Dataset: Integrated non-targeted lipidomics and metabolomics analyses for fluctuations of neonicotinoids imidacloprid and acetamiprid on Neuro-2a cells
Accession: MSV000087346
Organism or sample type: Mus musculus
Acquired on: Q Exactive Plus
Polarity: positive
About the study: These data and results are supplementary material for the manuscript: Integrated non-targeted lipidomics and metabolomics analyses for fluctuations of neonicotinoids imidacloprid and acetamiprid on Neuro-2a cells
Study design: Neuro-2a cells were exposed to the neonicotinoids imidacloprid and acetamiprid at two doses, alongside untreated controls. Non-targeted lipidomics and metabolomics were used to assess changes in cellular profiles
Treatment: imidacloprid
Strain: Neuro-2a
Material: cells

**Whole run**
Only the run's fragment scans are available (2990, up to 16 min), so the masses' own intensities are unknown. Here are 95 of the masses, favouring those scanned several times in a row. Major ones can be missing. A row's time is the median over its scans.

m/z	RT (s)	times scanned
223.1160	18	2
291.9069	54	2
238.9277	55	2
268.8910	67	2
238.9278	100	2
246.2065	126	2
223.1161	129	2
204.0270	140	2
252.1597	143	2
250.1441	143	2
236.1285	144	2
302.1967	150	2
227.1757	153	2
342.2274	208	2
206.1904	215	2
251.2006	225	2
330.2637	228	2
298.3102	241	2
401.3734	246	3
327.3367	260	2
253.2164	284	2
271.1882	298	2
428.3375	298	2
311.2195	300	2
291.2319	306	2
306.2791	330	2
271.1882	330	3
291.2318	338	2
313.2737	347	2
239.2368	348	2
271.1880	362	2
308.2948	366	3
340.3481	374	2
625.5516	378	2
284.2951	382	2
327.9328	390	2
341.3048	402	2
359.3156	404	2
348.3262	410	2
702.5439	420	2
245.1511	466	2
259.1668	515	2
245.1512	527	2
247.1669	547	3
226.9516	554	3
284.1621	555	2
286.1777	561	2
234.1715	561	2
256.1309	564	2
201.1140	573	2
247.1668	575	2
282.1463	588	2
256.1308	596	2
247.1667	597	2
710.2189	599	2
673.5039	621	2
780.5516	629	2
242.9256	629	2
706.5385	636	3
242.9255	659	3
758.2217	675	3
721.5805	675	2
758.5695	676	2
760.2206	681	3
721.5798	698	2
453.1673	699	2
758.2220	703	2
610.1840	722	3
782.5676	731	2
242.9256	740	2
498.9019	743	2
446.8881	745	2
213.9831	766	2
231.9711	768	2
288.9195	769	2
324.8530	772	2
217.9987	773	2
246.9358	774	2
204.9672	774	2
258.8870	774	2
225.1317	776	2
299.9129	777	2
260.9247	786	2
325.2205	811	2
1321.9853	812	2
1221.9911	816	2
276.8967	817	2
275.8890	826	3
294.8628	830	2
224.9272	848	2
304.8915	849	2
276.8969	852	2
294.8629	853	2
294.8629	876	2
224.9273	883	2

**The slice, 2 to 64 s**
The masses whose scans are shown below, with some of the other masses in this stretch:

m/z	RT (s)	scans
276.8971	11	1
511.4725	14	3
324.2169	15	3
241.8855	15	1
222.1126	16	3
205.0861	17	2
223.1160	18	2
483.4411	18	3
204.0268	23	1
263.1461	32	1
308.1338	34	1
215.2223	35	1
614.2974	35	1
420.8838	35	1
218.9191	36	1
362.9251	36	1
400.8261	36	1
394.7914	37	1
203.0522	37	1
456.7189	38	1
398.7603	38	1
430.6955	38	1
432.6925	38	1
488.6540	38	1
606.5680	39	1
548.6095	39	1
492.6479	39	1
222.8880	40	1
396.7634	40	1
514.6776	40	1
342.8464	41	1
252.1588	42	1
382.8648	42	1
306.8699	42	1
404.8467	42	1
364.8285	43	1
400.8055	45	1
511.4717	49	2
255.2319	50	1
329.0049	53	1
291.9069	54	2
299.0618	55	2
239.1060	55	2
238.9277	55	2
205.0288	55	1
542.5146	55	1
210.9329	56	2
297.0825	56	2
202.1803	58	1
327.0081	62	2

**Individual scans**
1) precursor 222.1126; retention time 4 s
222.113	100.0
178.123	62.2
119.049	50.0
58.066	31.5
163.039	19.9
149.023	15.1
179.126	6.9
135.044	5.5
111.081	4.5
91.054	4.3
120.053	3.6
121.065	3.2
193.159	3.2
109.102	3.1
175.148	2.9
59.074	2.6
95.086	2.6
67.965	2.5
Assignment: The ion is C12H16NO3+. Estimated probability 1.00.
Peaks: 58.066 C3H8N+ | 91.054 C7H7+ | 95.086 C7H11+ | 109.102 C8H13+ | 111.081 C7H11O+ | 119.049 C8H7O+ | 121.065 C8H9O+ | 135.044 C8H7O2+ | 149.023 C8H5O3+ | 163.039 C9H7O3+ | 178.123 C11H16NO+ | 222.113 C12H16NO3+ (precursor)
Chance of each structure for C12H16NO3 [M]+: C[N+](C)(C)CC(=O)c1ccc(C(=O)O)cc1 (in silico): 9% | C[N+](C)(C)C(C(=O)O)C(=O)c1ccccc1 (in silico): 7% | none of these: 84%

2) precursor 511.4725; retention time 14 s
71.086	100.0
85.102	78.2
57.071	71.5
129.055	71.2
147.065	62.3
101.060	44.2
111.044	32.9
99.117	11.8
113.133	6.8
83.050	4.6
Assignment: The ion is C32H63O4+. Estimated probability 0.98. Likely class: Fatty Acyls.
Peaks: 57.071 C4H9+ | 71.086 C5H11+ | 83.050 C5H7O+ | 85.102 C6H13+ | 99.117 C7H15+ | 101.060 C5H9O2+ | 111.044 C6H7O2+ | 113.133 C8H17+ | 129.055 C6H9O3+ | 147.065 C6H11O4+

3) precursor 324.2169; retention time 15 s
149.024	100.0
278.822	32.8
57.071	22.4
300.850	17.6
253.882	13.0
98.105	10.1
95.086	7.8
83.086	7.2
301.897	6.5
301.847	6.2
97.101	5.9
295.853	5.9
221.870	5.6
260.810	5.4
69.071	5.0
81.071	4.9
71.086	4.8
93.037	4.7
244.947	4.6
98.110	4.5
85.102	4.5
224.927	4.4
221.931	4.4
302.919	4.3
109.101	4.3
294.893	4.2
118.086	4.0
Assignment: Ion C18H30NO4+, likely [M+NH4]+ of C18H26O4; structure open. Estimated probability 0.93. Likely class: Benzene and substituted derivatives.
Peaks: 57.071 C4H9+ | 69.071 C5H9+ | 71.086 C5H11+ | 81.071 C6H9+ | 83.086 C6H11+ | 85.102 C6H13+ | 95.086 C7H11+ | 97.101 C7H13+ | 109.101 C8H13+ | 149.024 C8H5O3+
Chance of each structure for C18H26O4 [M+NH4]+: Decyl hydrogen phthalate, CCCCCCCCCCOC(=O)c1ccccc1C(=O)O: 6% | Dipentyl phthalate, CCCCCOC(=O)c1ccccc1C(=O)OCCCCC: 5% | Monoisodecyl phthalate, CC(C)CCCCCCCOC(=O)c1ccccc1C(=O)O: 3% | none of these: 86%

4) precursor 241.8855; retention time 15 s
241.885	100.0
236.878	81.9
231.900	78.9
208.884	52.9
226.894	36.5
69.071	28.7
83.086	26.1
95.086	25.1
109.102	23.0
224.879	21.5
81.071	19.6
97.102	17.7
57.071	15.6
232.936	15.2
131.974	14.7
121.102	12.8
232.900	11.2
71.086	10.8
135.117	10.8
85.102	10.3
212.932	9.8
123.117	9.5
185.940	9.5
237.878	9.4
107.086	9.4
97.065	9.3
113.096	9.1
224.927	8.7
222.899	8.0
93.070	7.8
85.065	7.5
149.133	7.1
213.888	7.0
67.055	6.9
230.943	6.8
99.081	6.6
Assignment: No formula scored well. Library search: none.

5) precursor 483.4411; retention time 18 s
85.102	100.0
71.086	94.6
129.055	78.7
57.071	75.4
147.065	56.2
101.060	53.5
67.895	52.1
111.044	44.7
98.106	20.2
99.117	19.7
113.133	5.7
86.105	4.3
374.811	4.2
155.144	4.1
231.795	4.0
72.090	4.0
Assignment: Ion C30H59O4+, likely [M+H]+ of C30H58O4; structure open. Estimated probability 0.95. Likely class: Fatty Acyls.
Peaks: 57.071 C4H9+ | 71.086 C5H11+ | 85.102 C6H13+ | 99.117 C7H15+ | 101.060 C5H9O2+ | 111.044 C6H7O2+ | 113.133 C8H17+ | 129.055 C6H9O3+ | 147.065 C6H11O4+ | 155.144 C10H19O+
Chance of each structure for C30H58O4 [M+H]+: bis(10-methylundecyl) hexanedioate, CC(C)CCCCCCCCCOC(=O)CCCCC(=O)OCCCCCCCCCC(C)C: 24% | didodecyl hexanedioate, CCCCCCCCCCCCOC(=O)CCCCC(=O)OCCCCCCCCCCCC: 9% | bis(2-ethyldecyl) hexanedioate, CCCCCCCCC(CC)COC(=O)CCCCC(=O)OCC(CC)CCCCCCCC: 5% | bis(2-butyloctyl) hexanedioate, CCCCCCC(CCCC)COC(=O)CCCCC(=O)OCC(CCCC)CCCCCC: 4% | none of these: 58%

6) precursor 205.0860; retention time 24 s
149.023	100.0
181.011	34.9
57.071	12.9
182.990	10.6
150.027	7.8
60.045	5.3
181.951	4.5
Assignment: The ion is C12H13O3+. Estimated probability 0.99.
Peaks: 57.071 C4H9+ | 149.023 C8H5O3+
Chance of each structure for C12H14O4 [M+H-H2O]+: Diethyl phthalate, CCOC(=O)c1ccccc1C(=O)OCC: 12% | Monobutyl phthalate, CCCCOC(=O)c1ccccc1C(=O)O: 8% | none of these: 80%

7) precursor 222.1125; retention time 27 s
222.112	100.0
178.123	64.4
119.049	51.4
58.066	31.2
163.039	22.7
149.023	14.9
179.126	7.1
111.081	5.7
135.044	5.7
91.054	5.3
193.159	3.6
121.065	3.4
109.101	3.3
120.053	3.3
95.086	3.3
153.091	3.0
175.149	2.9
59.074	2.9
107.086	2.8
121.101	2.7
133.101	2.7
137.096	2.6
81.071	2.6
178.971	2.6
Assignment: The ion is C12H16NO3+. Estimated probability 1.00.
Peaks: 58.066 C3H8N+ | 81.071 C6H9+ | 91.054 C7H7+ | 95.086 C7H11+ | 107.086 C8H11+ | 109.101 C8H13+ | 111.081 C7H11O+ | 119.049 C8H7O+ | 121.065 C8H9O+ | 121.101 C9H13+ | 133.101 C10H13+ | 135.044 C8H7O2+ | 137.096 C9H13O+ | 149.023 C8H5O3+ | 153.091 C9H13O2+ | 163.039 C9H7O3+ | 178.123 C11H16NO+ | 222.112 C12H16NO3+ (precursor)
Chance of each structure for C12H16NO3 [M]+: C[N+](C)(C)CC(=O)c1ccc(C(=O)O)cc1 (in silico): 9% | C[N+](C)(C)C(C(=O)O)C(=O)c1ccccc1 (in silico): 7% | none of these: 84%

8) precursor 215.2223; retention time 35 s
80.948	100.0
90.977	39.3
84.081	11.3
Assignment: Best ion formula, uncertain: C11H27N4+. This scan alone may not settle the call. Much of the strong signal is not assigned to this ion.

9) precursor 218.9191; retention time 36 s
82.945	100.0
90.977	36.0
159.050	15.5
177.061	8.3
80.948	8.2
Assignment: Best ion formula, uncertain: C3HCl2F3NaO2+. Estimated probability 0.58.
Peaks: 82.945 CHCl2+
Chance of each structure for C3HCl2F3O2 [M+Na]+: dichloromethyl 2,2,2-trifluoroacetate, O=C(OC(Cl)Cl)C(F)(F)F: 36% | none of these: 64%

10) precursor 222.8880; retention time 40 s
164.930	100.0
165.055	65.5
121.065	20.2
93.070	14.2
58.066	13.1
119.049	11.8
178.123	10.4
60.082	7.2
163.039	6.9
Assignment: No formula scored well. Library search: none.

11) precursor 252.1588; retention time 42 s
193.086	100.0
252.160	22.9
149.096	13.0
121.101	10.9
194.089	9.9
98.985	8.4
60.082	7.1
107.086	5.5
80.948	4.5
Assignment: The ion is C14H22NO3+. Estimated probability 0.91.
Peaks: 60.082 C3H10N+ | 107.086 C8H11+ | 121.101 C9H13+ | 149.096 C10H13O+ | 193.086 C11H13O3+ | 252.160 C14H22NO3+ (precursor)

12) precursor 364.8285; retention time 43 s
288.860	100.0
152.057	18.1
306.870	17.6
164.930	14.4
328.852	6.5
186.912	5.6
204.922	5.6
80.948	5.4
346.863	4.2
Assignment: Reads as inorganic or metal-containing ion. Estimated probability 0.80.

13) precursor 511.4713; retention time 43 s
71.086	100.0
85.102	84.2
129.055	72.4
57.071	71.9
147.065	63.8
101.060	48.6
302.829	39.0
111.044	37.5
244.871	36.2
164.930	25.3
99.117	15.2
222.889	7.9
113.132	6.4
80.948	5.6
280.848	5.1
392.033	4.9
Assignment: The ion is C32H63O4+. Estimated probability 0.98. Likely class: Fatty Acyls.
Peaks: 57.071 C4H9+ | 71.086 C5H11+ | 85.102 C6H13+ | 99.117 C7H15+ | 101.060 C5H9O2+ | 111.044 C6H7O2+ | 113.132 C8H17+ | 129.055 C6H9O3+ | 147.065 C6H11O4+

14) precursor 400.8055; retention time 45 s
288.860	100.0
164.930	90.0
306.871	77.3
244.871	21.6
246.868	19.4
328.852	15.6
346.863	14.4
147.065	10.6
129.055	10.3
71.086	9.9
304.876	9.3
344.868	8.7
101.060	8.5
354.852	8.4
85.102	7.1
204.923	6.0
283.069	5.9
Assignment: Reads as inorganic or metal-containing ion. Estimated probability 0.80.

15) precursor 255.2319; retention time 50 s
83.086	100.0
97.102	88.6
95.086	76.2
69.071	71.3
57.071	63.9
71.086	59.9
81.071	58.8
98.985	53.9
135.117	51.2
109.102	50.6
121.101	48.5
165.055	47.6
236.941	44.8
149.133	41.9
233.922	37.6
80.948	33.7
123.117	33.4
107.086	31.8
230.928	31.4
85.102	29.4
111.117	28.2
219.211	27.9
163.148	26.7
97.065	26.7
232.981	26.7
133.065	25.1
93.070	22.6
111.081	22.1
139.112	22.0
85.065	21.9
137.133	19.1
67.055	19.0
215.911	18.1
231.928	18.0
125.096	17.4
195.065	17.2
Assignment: The ion is C16H31O2+. Estimated probability 1.00. Likely class: Fatty Acyls.
Peaks: 57.071 C4H9+ | 67.055 C5H7+ | 69.071 C5H9+ | 71.086 C5H11+ | 81.071 C6H9+ | 83.086 C6H11+ | 85.065 C5H9O+ | 85.102 C6H13+ | 93.070 C7H9+ | 95.086 C7H11+ | 97.065 C6H9O+ | 97.102 C7H13+ | 107.086 C8H11+ | 109.102 C8H13+ | 111.081 C7H11O+ | 111.117 C8H15+ | 121.101 C9H13+ | 123.117 C9H15+ | 125.096 C8H13O+ | 135.117 C10H15+ | 137.133 C10H17+ | 139.112 C9H15O+ | 219.211 C16H27+

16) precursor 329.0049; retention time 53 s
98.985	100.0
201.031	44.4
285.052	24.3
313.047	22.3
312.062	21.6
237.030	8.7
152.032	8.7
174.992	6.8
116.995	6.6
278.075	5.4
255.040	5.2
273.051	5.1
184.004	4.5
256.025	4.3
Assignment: Best ion formula, uncertain: C9H19Cl3O4P+. What was isolated is the M+2 isotope of that ion.

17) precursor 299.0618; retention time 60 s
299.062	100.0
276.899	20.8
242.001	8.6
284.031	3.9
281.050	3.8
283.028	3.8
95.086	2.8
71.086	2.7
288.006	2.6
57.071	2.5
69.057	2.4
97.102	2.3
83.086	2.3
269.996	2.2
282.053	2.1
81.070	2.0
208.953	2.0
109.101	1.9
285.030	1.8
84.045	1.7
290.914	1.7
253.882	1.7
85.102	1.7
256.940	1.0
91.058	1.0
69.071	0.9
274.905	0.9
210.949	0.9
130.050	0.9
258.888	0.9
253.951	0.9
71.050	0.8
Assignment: Low-mass fragments fit 97.102 C7H13+, 95.086 C7H11+, 85.102 C6H13+, 84.045 C4H6NO+, 83.086 C6H11+, 81.070 C6H9+, 71.086 C5H11+, 57.071 C4H9+. No formula scored well. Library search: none.

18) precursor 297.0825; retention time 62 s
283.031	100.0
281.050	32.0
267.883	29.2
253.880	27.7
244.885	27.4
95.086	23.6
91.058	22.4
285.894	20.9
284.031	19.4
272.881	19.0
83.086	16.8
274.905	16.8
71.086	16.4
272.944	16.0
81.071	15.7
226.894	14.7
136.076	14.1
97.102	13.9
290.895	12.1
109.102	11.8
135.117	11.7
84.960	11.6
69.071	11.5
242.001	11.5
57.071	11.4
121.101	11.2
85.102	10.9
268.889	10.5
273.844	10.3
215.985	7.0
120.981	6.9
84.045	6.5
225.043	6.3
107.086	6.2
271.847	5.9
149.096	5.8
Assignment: Low-mass fragments fit 95.086 C7H11+, 85.102 C6H13+, 84.045 C4H6NO+, 83.086 C6H11+, 81.071 C6H9+, 71.086 C5H11+, 69.071 C5H9+. No formula scored well. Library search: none.

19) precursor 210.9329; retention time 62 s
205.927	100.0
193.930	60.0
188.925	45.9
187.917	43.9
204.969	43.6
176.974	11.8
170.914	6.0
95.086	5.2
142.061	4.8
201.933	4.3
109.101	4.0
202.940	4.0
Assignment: Reads as inorganic or metal-containing ion. Estimated probability 0.80.

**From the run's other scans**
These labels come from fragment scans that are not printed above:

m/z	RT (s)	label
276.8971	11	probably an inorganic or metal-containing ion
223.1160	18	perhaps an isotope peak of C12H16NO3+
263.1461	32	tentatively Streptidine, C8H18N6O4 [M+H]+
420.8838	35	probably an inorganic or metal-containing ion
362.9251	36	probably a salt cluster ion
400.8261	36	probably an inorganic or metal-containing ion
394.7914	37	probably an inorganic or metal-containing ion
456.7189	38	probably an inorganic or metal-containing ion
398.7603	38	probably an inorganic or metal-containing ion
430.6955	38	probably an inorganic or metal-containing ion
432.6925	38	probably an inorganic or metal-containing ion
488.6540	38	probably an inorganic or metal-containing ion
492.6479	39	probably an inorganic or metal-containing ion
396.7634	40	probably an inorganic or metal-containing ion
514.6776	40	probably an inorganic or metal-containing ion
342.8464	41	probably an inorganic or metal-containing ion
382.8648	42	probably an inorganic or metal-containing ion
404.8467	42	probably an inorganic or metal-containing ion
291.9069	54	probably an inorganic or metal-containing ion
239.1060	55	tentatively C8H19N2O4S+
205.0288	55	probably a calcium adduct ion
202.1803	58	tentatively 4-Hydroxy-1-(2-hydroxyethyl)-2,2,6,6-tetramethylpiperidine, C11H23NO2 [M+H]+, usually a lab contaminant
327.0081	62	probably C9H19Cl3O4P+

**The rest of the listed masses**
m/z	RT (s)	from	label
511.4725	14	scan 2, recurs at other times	C32H63O4+ (perhaps background, or a peak's tail)
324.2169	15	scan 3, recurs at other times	probably C18H26O4 [M+NH4]+ (perhaps background, or a peak's tail)
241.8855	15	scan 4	unlabelled
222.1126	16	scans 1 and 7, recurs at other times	C12H16NO3+ (perhaps background, or a peak's tail)
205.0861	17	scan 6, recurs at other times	C12H13O3+ (perhaps background, or a peak's tail)
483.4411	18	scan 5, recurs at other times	probably C30H58O4 [M+H]+ (perhaps background, or a peak's tail)
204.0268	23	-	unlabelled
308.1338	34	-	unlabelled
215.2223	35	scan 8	tentatively C11H27N4+ (the spectrum may be mixed)
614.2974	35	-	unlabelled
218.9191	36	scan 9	tentatively C3HCl2F3NaO2+
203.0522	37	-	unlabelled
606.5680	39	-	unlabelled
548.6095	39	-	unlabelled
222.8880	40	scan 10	unlabelled
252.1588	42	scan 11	C14H22NO3+
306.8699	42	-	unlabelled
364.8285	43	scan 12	probably an inorganic or metal-containing ion
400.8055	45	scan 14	probably an inorganic or metal-containing ion
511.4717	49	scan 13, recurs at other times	C32H63O4+ (perhaps background, or a peak's tail)
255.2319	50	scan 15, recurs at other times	C16H31O2+ (perhaps background, or a peak's tail)
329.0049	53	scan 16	perhaps an isotope peak of C9H19Cl3O4P+
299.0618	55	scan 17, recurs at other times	unlabelled (perhaps background, or a peak's tail)
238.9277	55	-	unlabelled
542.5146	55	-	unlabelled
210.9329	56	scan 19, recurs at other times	probably an inorganic or metal-containing ion (perhaps background, or a peak's tail)
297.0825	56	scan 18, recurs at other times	unlabelled (perhaps background, or a peak's tail)